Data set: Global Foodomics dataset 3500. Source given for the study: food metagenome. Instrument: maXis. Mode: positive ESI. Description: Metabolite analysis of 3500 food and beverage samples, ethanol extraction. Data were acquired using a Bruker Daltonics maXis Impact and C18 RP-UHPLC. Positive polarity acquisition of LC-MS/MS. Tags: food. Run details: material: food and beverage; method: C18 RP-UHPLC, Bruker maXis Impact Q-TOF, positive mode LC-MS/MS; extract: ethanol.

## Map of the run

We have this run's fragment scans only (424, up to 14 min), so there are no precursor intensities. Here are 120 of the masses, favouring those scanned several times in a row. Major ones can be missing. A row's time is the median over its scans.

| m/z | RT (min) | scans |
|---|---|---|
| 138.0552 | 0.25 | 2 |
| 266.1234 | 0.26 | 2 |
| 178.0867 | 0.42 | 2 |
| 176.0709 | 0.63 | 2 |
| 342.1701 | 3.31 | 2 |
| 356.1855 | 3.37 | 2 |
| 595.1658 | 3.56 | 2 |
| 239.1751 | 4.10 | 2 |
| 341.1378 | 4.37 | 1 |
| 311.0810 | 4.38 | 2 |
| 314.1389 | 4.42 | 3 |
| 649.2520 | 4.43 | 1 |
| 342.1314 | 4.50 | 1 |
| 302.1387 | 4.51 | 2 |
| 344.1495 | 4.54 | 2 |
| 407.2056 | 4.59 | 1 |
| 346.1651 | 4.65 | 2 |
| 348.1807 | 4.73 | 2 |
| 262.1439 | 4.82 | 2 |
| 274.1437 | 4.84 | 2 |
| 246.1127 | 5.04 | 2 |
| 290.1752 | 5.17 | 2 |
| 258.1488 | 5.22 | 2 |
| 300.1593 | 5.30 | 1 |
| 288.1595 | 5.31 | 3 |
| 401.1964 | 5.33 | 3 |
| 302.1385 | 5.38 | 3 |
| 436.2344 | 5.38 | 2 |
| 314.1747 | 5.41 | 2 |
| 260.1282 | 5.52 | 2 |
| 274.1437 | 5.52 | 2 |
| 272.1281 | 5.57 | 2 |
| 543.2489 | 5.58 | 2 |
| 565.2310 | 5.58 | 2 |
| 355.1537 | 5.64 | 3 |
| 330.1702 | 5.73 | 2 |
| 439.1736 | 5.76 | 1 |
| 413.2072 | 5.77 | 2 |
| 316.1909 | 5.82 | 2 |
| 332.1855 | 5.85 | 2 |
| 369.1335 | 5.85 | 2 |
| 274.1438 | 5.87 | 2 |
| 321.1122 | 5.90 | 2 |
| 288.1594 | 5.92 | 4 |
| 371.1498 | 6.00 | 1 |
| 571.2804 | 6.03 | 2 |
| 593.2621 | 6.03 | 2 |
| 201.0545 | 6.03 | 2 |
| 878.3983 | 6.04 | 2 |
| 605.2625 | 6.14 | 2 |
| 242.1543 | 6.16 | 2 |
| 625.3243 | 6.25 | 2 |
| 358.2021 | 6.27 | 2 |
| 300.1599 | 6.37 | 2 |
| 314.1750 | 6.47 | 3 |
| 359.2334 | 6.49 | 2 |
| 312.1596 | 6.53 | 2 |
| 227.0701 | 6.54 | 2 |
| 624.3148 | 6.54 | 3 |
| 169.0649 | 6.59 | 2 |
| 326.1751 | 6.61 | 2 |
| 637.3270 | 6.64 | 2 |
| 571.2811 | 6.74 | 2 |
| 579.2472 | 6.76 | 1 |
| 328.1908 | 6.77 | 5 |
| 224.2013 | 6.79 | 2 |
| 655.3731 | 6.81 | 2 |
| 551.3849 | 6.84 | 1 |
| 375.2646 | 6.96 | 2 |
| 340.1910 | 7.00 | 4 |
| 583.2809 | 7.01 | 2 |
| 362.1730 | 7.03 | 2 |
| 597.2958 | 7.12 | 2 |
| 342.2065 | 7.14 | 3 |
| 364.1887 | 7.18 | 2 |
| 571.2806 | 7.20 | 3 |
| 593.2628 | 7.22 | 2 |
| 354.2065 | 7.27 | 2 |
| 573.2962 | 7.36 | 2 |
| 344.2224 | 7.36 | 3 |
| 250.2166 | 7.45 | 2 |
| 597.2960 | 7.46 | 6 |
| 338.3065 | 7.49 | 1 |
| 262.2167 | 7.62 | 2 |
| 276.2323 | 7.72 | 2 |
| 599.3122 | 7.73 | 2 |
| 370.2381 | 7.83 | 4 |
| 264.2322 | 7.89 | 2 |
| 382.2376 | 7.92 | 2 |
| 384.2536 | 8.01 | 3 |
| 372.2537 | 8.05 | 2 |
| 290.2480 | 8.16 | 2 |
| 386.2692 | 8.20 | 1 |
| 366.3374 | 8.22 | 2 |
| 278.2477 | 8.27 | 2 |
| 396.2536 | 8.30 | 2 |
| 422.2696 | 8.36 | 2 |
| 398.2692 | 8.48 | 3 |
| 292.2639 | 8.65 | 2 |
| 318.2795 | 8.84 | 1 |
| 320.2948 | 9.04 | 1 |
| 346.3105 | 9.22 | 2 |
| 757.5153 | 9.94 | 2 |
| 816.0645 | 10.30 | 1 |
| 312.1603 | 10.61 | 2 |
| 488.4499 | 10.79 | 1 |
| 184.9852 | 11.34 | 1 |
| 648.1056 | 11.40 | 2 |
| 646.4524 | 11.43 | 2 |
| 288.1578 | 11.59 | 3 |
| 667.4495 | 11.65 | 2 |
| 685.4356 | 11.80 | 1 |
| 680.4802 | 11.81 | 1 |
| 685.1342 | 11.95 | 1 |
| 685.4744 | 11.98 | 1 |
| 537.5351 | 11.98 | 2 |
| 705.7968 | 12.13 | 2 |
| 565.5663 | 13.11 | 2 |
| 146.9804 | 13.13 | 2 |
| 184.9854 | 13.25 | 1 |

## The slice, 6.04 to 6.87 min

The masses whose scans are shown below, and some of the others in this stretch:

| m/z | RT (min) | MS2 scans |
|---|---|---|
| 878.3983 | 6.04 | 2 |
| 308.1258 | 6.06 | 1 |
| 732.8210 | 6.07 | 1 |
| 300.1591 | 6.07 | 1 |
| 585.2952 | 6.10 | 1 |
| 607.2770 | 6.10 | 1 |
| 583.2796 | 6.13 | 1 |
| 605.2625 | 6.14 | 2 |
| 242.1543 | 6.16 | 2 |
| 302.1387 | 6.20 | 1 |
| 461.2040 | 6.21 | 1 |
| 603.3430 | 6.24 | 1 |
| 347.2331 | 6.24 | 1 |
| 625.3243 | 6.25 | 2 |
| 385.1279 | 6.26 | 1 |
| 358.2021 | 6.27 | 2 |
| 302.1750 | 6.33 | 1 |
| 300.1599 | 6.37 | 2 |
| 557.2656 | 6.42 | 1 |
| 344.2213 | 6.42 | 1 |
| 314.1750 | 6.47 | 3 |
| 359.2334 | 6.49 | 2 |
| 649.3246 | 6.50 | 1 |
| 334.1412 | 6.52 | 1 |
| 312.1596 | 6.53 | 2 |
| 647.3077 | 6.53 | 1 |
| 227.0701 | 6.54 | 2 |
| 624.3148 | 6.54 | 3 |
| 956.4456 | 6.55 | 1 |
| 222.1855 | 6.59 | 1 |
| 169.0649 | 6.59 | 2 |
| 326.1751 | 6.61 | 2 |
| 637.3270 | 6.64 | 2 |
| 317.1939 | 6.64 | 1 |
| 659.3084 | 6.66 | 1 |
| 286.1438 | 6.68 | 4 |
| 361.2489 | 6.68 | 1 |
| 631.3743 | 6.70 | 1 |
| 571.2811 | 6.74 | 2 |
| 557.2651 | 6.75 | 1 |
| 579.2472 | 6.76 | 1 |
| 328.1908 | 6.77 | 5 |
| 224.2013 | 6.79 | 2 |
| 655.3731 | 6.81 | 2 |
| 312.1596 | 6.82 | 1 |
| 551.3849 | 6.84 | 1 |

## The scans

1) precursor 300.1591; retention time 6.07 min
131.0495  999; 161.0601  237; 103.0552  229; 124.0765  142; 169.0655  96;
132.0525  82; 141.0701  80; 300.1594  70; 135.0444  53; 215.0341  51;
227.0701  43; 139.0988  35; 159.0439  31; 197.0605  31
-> C18H22NO3+; most likely C18H21NO3 as [M+H]+. No structure assigned.
Peak formulas, by exact mass: 103.0552 C8H7+ loss of C10H15NO3; 124.0765 C7H10NO+ loss of C11H12O2; 131.0495 C9H7O+ loss of C9H15NO2; 141.0701 C11H9+ loss of C7H13NO3; 161.0601 C10H9O2+ loss of C8H13NO; 169.0655 C12H9O+ loss of C6H13NO2; 227.0701 C14H11O3+ loss of C4H11N; 300.1594 C18H22NO3+ (precursor)

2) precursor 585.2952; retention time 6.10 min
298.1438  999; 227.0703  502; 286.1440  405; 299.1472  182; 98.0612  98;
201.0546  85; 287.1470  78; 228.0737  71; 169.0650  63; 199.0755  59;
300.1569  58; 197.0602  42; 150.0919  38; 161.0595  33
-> Composition C35H41N2O6+; not identified further.
Peak formulas, by exact mass: 98.0612 C5H8NO+; 169.0650 C12H9O+; 197.0602 C13H9O2+; 199.0755 C13H11O2+; 201.0546 C12H9O3+; 227.0703 C14H11O3+; 286.1440 C17H20NO3+; 298.1438 C18H20NO3+

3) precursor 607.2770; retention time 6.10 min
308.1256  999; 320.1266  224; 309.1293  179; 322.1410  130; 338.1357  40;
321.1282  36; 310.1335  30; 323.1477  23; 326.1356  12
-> C35H40N2NaO6+; most likely C35H40N2O6 as [M+Na]+. No structure assigned. Another ion of the same compound would help confirm this.
Peak formulas, by exact mass: 308.1256 C17H19NNaO3+; 320.1266 C18H19NNaO3+; 322.1410 C17H22O6+•

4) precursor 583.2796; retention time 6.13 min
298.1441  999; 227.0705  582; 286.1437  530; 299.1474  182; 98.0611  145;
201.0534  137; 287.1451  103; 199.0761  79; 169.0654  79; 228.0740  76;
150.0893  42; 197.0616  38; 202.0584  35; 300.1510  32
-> Composition C35H39N2O6+; not identified further.
Peak formulas, by exact mass: 98.0611 C5H8NO+; 169.0654 C12H9O+; 199.0761 C13H11O2+; 227.0705 C14H11O3+; 286.1437 C17H20NO3+; 298.1441 C18H20NO3+

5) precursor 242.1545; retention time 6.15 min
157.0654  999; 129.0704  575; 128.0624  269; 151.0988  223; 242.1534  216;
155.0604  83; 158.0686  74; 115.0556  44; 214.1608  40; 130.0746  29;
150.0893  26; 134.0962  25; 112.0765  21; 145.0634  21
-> Composition C16H20NO+; not identified further.
Peak formulas, by exact mass: 128.0624 C10H8+•; 129.0704 C10H9+ loss of C6H11NO; 151.0988 C9H13NO+•; 157.0654 C11H9O+ loss of C5H11N; 242.1534 C16H20NO+ (precursor)

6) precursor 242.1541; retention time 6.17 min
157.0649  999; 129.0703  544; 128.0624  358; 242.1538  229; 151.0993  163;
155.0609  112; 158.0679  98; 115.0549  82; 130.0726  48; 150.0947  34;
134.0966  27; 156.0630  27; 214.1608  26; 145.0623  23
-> Composition C16H20NO+; not identified further.
Peak formulas, by exact mass: 115.0549 C9H7+ loss of C7H13NO; 128.0624 C10H8+•; 129.0703 C10H9+ loss of C6H11NO; 151.0993 C9H13NO+•; 157.0649 C11H9O+ loss of C5H11N; 242.1538 C16H20NO+ (precursor)

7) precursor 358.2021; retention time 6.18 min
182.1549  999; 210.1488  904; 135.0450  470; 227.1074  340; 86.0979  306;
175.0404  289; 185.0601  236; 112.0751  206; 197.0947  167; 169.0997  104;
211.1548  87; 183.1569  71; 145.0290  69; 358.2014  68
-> Composition C21H28NO4+; not identified further.
Peak formulas, by exact mass: 112.0751 C6H10NO+; 145.0290 C9H5O2+; 182.1549 C11H20NO+ loss of C10H8O3; 185.0601 C12H9O2+ loss of C9H19NO2; 210.1488 C12H20NO2+ loss of C9H8O2; 227.1074 C15H15O2+ loss of C6H13NO2; 358.2014 C21H28NO4+ (precursor)

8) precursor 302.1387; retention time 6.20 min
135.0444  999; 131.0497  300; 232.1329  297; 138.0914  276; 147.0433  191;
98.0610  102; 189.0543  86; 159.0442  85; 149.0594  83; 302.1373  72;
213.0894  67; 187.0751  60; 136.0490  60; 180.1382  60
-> C17H20NO4+; most likely C17H19NO4 as [M+H]+. No structure assigned.
Peak formulas, by exact mass: 98.0610 C5H8NO+; 131.0497 C9H7O+ loss of C8H13NO3; 138.0914 C8H12NO+ loss of C9H8O3; 149.0594 C9H9O2+ loss of C8H11NO2; 159.0442 C10H7O2+ loss of C7H13NO2; 187.0751 C12H11O2+ loss of C5H9NO2; 189.0543 C11H9O3+ loss of C6H11NO; 232.1329 C14H18NO2+ loss of C3H2O2; 302.1373 C17H20NO4+ (precursor)

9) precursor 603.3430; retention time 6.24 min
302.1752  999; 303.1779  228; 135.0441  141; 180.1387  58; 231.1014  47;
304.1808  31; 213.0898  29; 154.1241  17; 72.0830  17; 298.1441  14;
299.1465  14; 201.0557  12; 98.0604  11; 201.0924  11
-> Best ion formula, uncertain: C36H47N2O6+. Another ion of the same compound would help confirm this.
Peak formulas, by exact mass: 180.1387 C11H18NO+; 231.1014 C14H15O3+; 302.1752 C18H24NO3+

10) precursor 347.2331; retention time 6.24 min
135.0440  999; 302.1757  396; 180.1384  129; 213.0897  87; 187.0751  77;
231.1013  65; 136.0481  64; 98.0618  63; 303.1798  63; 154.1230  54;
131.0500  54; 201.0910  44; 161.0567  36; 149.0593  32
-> C20H31N2O3+; most likely C20H30N2O3 as [M+H]+. No structure assigned.
Peak formulas, by exact mass: 131.0500 C9H7O+; 154.1230 C9H16NO+ loss of C11H15NO2; 180.1384 C11H18NO+ loss of C9H13NO2; 187.0751 C12H11O2+ loss of C8H20N2O; 201.0910 C13H13O2+ loss of C7H18N2O; 231.1013 C14H15O3+ loss of C6H16N2; 302.1757 C18H24NO3+ loss of C2H7N

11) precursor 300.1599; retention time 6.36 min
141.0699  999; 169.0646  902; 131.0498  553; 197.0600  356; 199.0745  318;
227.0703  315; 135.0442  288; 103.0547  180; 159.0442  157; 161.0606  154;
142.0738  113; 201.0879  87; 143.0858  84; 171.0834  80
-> Composition C18H22NO3+; not identified further.
Peak formulas, by exact mass: 103.0547 C8H7+ loss of C10H15NO3; 131.0498 C9H7O+ loss of C9H15NO2; 141.0699 C11H9+ loss of C7H13NO3; 143.0858 C11H11+ loss of C7H11NO3; 159.0442 C10H7O2+ loss of C8H15NO; 161.0606 C10H9O2+ loss of C8H13NO; 169.0646 C12H9O+ loss of C6H13NO2; 197.0600 C13H9O2+ loss of C5H13NO; 227.0703 C14H11O3+ loss of C4H11N

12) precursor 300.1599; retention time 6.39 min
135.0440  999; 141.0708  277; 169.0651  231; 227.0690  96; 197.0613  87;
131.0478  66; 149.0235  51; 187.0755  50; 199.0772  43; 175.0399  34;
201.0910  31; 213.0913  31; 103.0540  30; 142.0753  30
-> Composition C18H22NO3+; not identified further.
Peak formulas, by exact mass: 141.0708 C11H9+ loss of C7H13NO3; 149.0235 C8H5O3+ loss of C10H17N; 169.0651 C12H9O+ loss of C6H13NO2; 187.0755 C12H11O2+ loss of C6H11NO

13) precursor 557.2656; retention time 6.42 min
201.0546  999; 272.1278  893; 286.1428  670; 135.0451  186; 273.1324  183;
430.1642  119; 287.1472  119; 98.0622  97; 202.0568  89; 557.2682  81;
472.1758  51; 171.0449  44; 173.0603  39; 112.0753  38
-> C33H37N2O6+; most likely C33H36N2O6 as [M+H]+. No structure assigned.
Ranked candidates for C33H36N2O6 [M+H]+: O=C(C=CC1C(c2ccc3c(c2)OCO3)C(C=CC(=O)N2CCCC2)C1c1ccc2c(c1)OCO2)N1CCCCC1 (in silico) 0.14; Dipiperamide C, O=C(C1C(C=Cc2ccc3c(c2)OCO3)C(C=Cc2ccc3c(c2)OCO3)C1C(=O)N1CCCC1)N1CCCCC1 0.06; O=C(C1C=CC(c2ccc3c(c2)OCO3)C(C(=O)N2CCCC2)C1C=Cc1ccc2c(c1)OCO2)N1CCCCC1 (in silico) 0.03; none of these 0.77
Peak formulas, by exact mass: 171.0449 C11H7O2+; 201.0546 C12H9O3+; 272.1278 C16H18NO3+; 472.1758 C28H26NO6+ loss of C5H11N; 557.2682 C33H37N2O6+ (precursor)

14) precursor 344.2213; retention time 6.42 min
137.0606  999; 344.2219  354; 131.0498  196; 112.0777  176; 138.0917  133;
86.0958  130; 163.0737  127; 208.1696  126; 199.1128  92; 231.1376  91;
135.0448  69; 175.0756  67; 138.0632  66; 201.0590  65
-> C21H30NO3+; most likely C21H29NO3 as [M+H]+. No structure assigned. Likely class: Phenols.
Ranked candidates for C21H29NO3 [M+H]+: COc1cc(C=CCCCCC=CC(=O)N2CCCCC2)ccc1O (in silico) 0.18; none of these 0.82
Peak formulas, by exact mass: 86.0958 C5H12N+; 131.0498 C9H7O+; 137.0606 C8H9O2+; 138.0917 C8H12NO+; 175.0756 C11H11O2+ loss of C10H19NO; 199.1128 C14H15O+ loss of C7H15NO2; 208.1696 C13H22NO+ loss of C8H8O2; 231.1376 C15H19O2+ loss of C6H11NO; 344.2219 C21H30NO3+ (precursor)

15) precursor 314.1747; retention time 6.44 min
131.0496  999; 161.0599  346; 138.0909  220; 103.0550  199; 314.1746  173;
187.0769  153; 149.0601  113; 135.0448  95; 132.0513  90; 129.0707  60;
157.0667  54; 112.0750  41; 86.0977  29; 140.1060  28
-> Composition C19H24NO3+; not identified further.
Peak formulas, by exact mass: 103.0550 C8H7+; 112.0750 C6H10NO+; 129.0707 C10H9+ loss of C9H15NO3; 131.0496 C9H7O+ loss of C10H17NO2; 138.0909 C8H12NO+ loss of C11H12O2; 149.0601 C9H9O2+ loss of C10H15NO; 161.0599 C10H9O2+ loss of C9H15NO; 314.1746 C19H24NO3+ (precursor)

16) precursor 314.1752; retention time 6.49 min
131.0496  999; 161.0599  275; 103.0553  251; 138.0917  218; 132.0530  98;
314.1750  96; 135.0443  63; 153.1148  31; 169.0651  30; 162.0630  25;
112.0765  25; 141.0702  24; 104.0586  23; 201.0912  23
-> Composition C19H24NO3+; not identified further. Likely class: Benzodioxoles.
Peak formulas, by exact mass: 103.0553 C8H7+; 131.0496 C9H7O+ loss of C10H17NO2; 138.0917 C8H12NO+ loss of C11H12O2; 161.0599 C10H9O2+ loss of C9H15NO; 314.1750 C19H24NO3+ (precursor)

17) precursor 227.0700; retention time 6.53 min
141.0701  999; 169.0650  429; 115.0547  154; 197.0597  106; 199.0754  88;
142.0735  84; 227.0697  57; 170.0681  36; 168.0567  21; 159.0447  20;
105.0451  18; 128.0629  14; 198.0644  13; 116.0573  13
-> Composition C14H11O3+; not identified further.
Ranked candidates: O=C1C=CCC(C=Cc2ccc3c(c2)OCO3)O1 as [M+H-H2O]+ 0.10; 3-(1,3-benzodioxol-5-yl)benzaldehyde, O=Cc1cccc(-c2ccc3c(c2)OCO3)c1 as [M+H]+ 0.06; 6-phenyl-1,3-benzodioxole-5-carbaldehyde, O=Cc1cc2c(cc1-c1ccccc1)OCO2 as [M+H]+ 0.05; 4-(1,3-benzodioxol-5-yl)benzaldehyde, O=Cc1ccc(-c2ccc3c(c2)OCO3)cc1 as [M+H]+ 0.04; 7-(1,3-benzodioxol-5-yl)hepta-2,4,6-trienoic acid, O=C(O)C=CC=CC=Cc1ccc2c(c1)OCO2 as [M+H-H2O]+ 0.04; none of these 0.71
Peak formulas, by exact mass: 115.0547 C9H7+ loss of C5H4O3; 141.0701 C11H9+ loss of C3H2O3; 169.0650 C12H9O+ loss of C2H2O2; 197.0597 C13H9O2+ loss of CH2O; 199.0754 C13H11O2+ loss of CO; 227.0697 C14H11O3+ (precursor)

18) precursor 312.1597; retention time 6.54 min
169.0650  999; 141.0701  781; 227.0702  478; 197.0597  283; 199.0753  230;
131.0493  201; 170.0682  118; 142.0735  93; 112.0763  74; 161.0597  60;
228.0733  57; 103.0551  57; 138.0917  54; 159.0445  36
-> Composition C19H22NO3+; not identified further. Likely class: Benzodioxoles.
Peak formulas, by exact mass: 103.0551 C8H7+; 112.0763 C6H10NO+; 131.0493 C9H7O+ loss of C10H15NO2; 138.0917 C8H12NO+ loss of C11H10O2; 141.0701 C11H9+ loss of C8H13NO3; 161.0597 C10H9O2+ loss of C9H13NO; 169.0650 C12H9O+ loss of C7H13NO2; 197.0597 C13H9O2+ loss of C6H13NO; 199.0753 C13H11O2+ loss of C6H11NO; 227.0702 C14H11O3+ loss of C5H11N

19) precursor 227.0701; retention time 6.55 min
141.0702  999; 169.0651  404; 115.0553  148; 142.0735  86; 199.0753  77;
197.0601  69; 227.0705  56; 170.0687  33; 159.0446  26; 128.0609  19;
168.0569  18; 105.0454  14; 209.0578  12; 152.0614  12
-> Composition C14H11O3+; not identified further.
Peak formulas, by exact mass: 115.0553 C9H7+ loss of C5H4O3; 141.0702 C11H9+ loss of C3H2O3; 169.0651 C12H9O+ loss of C2H2O2; 197.0601 C13H9O2+ loss of CH2O; 199.0753 C13H11O2+ loss of CO; 227.0705 C14H11O3+ (precursor)

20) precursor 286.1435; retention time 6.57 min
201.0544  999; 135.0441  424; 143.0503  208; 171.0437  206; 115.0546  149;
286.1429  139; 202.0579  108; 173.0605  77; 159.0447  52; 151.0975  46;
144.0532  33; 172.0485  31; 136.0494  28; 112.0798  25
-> Piperine, C17H19NO3, [M+H]+, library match (level 2). SMILES O=C(C=CC=Cc1ccc2c(c1)OCO2)N1CCCCC1.
Peak formulas, by exact mass: 115.0546 C9H7+ loss of C8H13NO3; 143.0503 C10H7O+ loss of C7H13NO2; 159.0447 C10H7O2+ loss of C7H13NO; 171.0437 C11H7O2+ loss of C6H13NO; 173.0605 C11H9O2+ (piece *C=CC=Cc1ccc2c(c1)OCO2); 201.0544 C12H9O3+ (piece *C(=O)C=CC=Cc1ccc2c(c1)OCO2); 286.1429 C17H20NO3+ (precursor)

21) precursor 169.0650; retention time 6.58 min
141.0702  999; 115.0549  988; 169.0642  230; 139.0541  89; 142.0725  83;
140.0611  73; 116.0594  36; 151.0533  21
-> Composition C12H9O+; not identified further.
Peak formulas, by exact mass: 115.0549 C9H7+ loss of C3H2O; 139.0541 C11H7+ loss of CH2O; 141.0702 C11H9+ loss of CO; 169.0642 C12H9O+ (precursor)

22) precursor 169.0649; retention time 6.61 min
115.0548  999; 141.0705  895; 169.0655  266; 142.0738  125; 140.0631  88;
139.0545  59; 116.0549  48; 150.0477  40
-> Best ion formula, uncertain: C12H9O+.
Peak formulas, by exact mass: 115.0548 C9H7+ loss of C3H2O; 139.0545 C11H7+ loss of CH2O; 141.0705 C11H9+ loss of CO; 169.0655 C12H9O+ (precursor)

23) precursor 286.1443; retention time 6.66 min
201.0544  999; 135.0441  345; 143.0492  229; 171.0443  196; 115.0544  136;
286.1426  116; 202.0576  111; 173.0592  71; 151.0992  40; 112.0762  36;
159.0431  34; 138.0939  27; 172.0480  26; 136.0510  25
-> [M+H]+, C17H19NO3, O=C(C=CC=Cc1ccc2c(c1)OCO2)N1CCCCC1, Piperine [level 2].
Peak formulas, by exact mass: 112.0762 C6H10NO+ (piece *C(=O)N1CCCCC1); 115.0544 C9H7+ loss of C8H13NO3; 143.0492 C10H7O+ loss of C7H13NO2; 171.0443 C11H7O2+ loss of C6H13NO; 173.0592 C11H9O2+ (piece *C=CC=Cc1ccc2c(c1)OCO2); 201.0544 C12H9O3+ (piece *C(=O)C=CC=Cc1ccc2c(c1)OCO2); 286.1426 C17H20NO3+ (precursor)

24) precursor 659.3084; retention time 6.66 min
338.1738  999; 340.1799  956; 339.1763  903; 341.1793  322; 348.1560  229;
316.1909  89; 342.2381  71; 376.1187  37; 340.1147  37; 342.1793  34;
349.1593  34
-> Candidate ion formulas, none certain: C37H47N4O3S2+, score 0.55. Top candidate: [M+H]+ of C37H46N4O3S2. If C37H47N4O3S2+: fragments: 341.1793 C19H25N4S+, 339.1763 C25H23O+, 316.1909 C19H26NO3+.

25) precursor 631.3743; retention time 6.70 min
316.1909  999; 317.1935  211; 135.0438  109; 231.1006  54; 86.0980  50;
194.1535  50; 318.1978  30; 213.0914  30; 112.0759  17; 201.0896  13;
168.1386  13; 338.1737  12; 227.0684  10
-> Composition C38H51N2O6+; not identified further.
Peak formulas, by exact mass: 194.1535 C12H20NO+; 316.1909 C19H26NO3+

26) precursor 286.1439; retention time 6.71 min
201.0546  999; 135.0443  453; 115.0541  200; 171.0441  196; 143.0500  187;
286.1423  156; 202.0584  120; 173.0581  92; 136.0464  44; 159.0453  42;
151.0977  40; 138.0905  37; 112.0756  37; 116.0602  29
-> Piperine, C17H19NO3, [M+H]+, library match (level 2). SMILES O=C(C=CC=Cc1ccc2c(c1)OCO2)N1CCCCC1.
Peak formulas, by exact mass: 112.0756 C6H10NO+ (piece *C(=O)N1CCCCC1); 115.0541 C9H7+ loss of C8H13NO3; 143.0500 C10H7O+ loss of C7H13NO2; 159.0453 C10H7O2+ loss of C7H13NO; 171.0441 C11H7O2+ loss of C6H13NO; 201.0546 C12H9O3+ (piece *C(=O)C=CC=Cc1ccc2c(c1)OCO2); 286.1423 C17H20NO3+ (precursor)

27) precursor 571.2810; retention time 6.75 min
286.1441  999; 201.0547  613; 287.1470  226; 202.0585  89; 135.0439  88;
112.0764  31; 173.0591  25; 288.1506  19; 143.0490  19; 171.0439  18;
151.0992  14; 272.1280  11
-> Composition C34H39N2O6+; not identified further. Likely class: Benzodioxoles.
Peak formulas, by exact mass: 201.0547 C12H9O3+; 286.1441 C17H20NO3+

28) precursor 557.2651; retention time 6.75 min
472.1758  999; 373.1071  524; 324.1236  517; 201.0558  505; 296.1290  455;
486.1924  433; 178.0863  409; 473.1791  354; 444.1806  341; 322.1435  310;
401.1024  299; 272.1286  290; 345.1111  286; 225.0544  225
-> C33H37N2O6+; most likely C33H36N2O6 as [M+H]+. No structure assigned.
Peak formulas, by exact mass: 178.0863 C10H12NO2+; 201.0558 C12H9O3+; 225.0544 C14H9O3+; 272.1286 C16H18NO3+; 296.1290 C18H18NO3+; 324.1236 C19H18NO4+; 373.1071 C23H17O5+ loss of C10H20N2O; 401.1024 C24H17O6+ loss of C9H20N2; 444.1806 C27H26NO5+ loss of C6H11NO; 472.1758 C28H26NO6+ loss of C5H11N; 486.1924 C29H28NO6+ loss of C4H9N

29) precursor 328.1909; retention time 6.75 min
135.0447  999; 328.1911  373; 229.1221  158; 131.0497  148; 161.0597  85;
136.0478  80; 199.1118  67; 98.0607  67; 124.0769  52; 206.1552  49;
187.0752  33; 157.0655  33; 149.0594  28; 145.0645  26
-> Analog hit: Pipernonaline | O=C(C=CCCCCC=Cc1ccc2c(c1)OCO2)N1CCCCC1 | [M+H]+ | delta -14.0157 | -CH2. Ion C20H26NO3+, neutral C20H25NO3. Treat the relationship as a lead only.
Peak formulas, by exact mass: 98.0607 C5H8NO+; 124.0769 C7H10NO+; 131.0497 C9H7O+ loss of C11H19NO2; 145.0645 C10H9O+ loss of C10H17NO2; 149.0594 C9H9O2+ loss of C11H17NO; 157.0655 C11H9O+ loss of C9H17NO2; 161.0597 C10H9O2+ loss of C10H17NO; 187.0752 C12H11O2+ loss of C8H15NO; 199.1118 C14H15O+ loss of C6H11NO2; 206.1552 C13H20NO+ loss of C7H6O2; 229.1221 C15H17O2+ loss of C5H9NO; 328.1911 C20H26NO3+ (precursor)

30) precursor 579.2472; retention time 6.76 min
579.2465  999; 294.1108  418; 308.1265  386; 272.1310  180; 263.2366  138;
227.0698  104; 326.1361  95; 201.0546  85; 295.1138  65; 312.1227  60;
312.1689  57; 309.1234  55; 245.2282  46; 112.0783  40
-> Comes out with scan 28, and together they fit one molecule, C33H36N2O6, as [M+H]+ there and [M+Na]+ here. That would make the ion C33H36N2NaO6+.
Peak formulas, by exact mass: 201.0546 C12H9O3+; 272.1310 C19H16N2+•; 294.1108 C16H17NNaO3+; 308.1265 C17H19NNaO3+; 309.1234 C18H17N2O3+; 312.1689 C15H24N2O5+•; 326.1361 C17H21NNaO4+; 579.2465 C33H36N2NaO6+ (precursor)

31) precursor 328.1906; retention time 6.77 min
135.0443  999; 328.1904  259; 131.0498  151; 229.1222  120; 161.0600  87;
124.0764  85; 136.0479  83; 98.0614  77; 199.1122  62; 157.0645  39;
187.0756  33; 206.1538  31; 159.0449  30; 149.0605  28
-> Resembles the [M+H]+ spectrum of Pipernonaline (O=C(C=CCCCCC=Cc1ccc2c(c1)OCO2)N1CCCCC1, m/z 342.2064); the precursor differs by -CH2. Ion C20H26NO3+, neutral C20H25NO3. The formula is firmer than the structure.
Peak formulas, by exact mass: 124.0764 C7H10NO+; 131.0498 C9H7O+ loss of C11H19NO2; 149.0605 C9H9O2+ loss of C11H17NO; 157.0645 C11H9O+ loss of C9H17NO2; 159.0449 C10H7O2+ loss of C10H19NO; 161.0600 C10H9O2+ loss of C10H17NO; 187.0756 C12H11O2+ loss of C8H15NO; 199.1122 C14H15O+ loss of C6H11NO2; 206.1538 C13H20NO+ loss of C7H6O2; 229.1222 C15H17O2+ loss of C5H9NO; 328.1904 C20H26NO3+ (precursor)

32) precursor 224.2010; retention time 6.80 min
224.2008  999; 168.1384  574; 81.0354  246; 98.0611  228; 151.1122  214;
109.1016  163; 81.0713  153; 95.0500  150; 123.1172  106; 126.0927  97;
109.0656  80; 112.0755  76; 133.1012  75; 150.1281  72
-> Composition C14H26NO+; not identified further. Likely class: Fatty Acyls.
Peak formulas, by exact mass: 95.0500 C6H7O+ loss of C8H19N; 98.0611 C5H8NO+ loss of C9H18; 109.0656 C7H9O+ loss of C7H17N; 109.1016 C8H13+ loss of C6H13NO; 112.0755 C6H10NO+ loss of C8H16; 123.1172 C9H15+ loss of C5H11NO; 150.1281 C10H16N+ loss of C4H10O; 151.1122 C10H15O+ loss of C4H11N; 168.1384 C10H18NO+ loss of C4H8; 224.2008 C14H26NO+ (precursor)

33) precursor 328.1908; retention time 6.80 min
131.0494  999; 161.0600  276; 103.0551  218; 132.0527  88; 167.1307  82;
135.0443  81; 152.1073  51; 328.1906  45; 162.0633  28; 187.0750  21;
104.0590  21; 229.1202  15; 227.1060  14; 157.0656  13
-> Composition C20H26NO3+; not identified further.
Peak formulas, by exact mass: 103.0551 C8H7+; 131.0494 C9H7O+ loss of C11H19NO2; 152.1073 C9H14NO+ loss of C11H12O2; 161.0600 C10H9O2+ loss of C10H17NO; 328.1906 C20H26NO3+ (precursor)

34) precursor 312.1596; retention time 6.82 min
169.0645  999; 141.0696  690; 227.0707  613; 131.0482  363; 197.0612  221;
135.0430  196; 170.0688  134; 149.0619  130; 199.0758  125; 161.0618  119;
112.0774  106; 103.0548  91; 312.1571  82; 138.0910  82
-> Composition C19H22NO3+; not identified further. Likely class: Benzodioxoles.
Peak formulas, by exact mass: 103.0548 C8H7+; 138.0910 C8H12NO+ loss of C11H10O2; 141.0696 C11H9+ loss of C8H13NO3; 169.0645 C12H9O+ loss of C7H13NO2; 199.0758 C13H11O2+ loss of C6H11NO; 227.0707 C14H11O3+ loss of C5H11N; 312.1571 C19H22NO3+ (precursor)

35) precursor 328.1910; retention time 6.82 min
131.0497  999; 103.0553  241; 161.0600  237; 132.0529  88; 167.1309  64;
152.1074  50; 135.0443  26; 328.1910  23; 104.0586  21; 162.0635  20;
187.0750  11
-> Composition C20H26NO3+; not identified further.
Peak formulas, by exact mass: 103.0553 C8H7+; 131.0497 C9H7O+ loss of C11H19NO2; 152.1074 C9H14NO+ loss of C11H12O2; 161.0600 C10H9O2+ loss of C10H17NO; 328.1910 C20H26NO3+ (precursor)

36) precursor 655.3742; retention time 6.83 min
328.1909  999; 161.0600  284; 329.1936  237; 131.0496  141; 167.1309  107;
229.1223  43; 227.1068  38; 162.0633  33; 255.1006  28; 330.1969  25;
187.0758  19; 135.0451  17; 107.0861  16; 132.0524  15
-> Appears at about the same time as scan 29, and together they fit one molecule, C20H25NO3, as [M+H]+ there and [2M+H]+ here. That would make the ion C40H51N2O6+.
Peak formulas, by exact mass: 131.0496 C9H7O+; 161.0600 C10H9O2+; 229.1223 C15H17O2+; 328.1909 C20H26NO3+

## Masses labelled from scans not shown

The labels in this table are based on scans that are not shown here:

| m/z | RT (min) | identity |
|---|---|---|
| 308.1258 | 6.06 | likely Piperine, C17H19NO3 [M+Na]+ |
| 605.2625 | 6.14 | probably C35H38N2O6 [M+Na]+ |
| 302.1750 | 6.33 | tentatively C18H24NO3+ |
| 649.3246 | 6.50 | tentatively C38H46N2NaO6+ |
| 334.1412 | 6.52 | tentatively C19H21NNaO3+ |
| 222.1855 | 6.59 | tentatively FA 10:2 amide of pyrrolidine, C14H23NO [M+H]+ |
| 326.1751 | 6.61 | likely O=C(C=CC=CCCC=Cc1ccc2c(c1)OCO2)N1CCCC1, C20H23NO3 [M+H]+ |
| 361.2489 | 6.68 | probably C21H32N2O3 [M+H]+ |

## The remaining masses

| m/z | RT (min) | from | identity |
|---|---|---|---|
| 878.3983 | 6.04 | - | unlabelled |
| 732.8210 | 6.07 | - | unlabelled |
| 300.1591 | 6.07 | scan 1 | probably C18H21NO3 [M+H]+ |
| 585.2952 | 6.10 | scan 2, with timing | probably [M+H]+ of the molecule that gives 607.2770 (C35H40N2O6) |
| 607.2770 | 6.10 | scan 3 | probably C35H40N2O6 [M+Na]+ |
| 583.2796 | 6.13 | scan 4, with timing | probably [M+H]+ of the molecule that gives 605.2625 (C35H38N2O6) |
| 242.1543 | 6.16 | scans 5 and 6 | C16H20NO+ |
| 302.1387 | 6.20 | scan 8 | probably C17H19NO4 [M+H]+ |
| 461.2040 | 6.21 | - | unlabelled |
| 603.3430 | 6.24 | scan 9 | tentatively C36H47N2O6+ |
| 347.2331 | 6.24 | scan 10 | probably C20H30N2O3 [M+H]+ |
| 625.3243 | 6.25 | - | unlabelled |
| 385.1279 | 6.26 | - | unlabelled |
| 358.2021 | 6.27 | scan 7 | C21H28NO4+ |
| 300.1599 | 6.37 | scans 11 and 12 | C18H22NO3+ |
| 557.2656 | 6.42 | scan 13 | probably C33H36N2O6 [M+H]+ |
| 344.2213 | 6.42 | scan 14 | probably C21H29NO3 [M+H]+ |
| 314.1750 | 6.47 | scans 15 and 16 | C19H24NO3+ |
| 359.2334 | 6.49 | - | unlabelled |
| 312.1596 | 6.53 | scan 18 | C19H22NO3+ |
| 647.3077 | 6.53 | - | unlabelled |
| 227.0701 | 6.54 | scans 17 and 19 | C14H11O3+ |
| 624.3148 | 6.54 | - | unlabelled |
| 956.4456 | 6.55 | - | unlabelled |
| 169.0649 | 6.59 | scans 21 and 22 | C12H9O+ |
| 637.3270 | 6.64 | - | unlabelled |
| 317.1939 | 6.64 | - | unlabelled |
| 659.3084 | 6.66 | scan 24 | unlabelled |
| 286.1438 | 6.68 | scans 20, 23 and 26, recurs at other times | putatively Piperine, C17H19NO3 [M+H]+ (perhaps background, or a peak's tail) |
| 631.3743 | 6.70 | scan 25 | C38H51N2O6+ |
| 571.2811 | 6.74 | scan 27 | C34H39N2O6+ |
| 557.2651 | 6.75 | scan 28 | probably C33H36N2O6 [M+H]+ |
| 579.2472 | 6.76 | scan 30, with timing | probably [M+Na]+ of the molecule that gives 557.2651 (C33H36N2O6) |
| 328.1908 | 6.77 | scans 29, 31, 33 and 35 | probably C20H25NO3 [M+H]+ |
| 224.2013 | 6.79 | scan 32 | C14H26NO+ |
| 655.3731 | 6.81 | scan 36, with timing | probably [2M+H]+ of the molecule that gives 328.1908 (C20H25NO3) |
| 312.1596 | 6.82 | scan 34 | C19H22NO3+ |
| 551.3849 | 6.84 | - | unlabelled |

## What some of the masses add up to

- At 6.10 min, 2 masses probably come from one molecule, C35H40N2O6: 607.2770 [M+Na]+ and 585.2952 [M+H]+.
- At 6.14 min, 2 masses probably come from one molecule, C35H38N2O6: 605.2625 [M+Na]+ and 583.2796 [M+H]+.
- At 6.75 min, 2 masses probably come from one molecule, C33H36N2O6: 557.2651 [M+H]+ and 579.2472 [M+Na]+.
- At 6.77 min, 2 masses probably come from one molecule, C20H25NO3: 328.1908 [M+H]+ and 655.3731 [2M+H]+.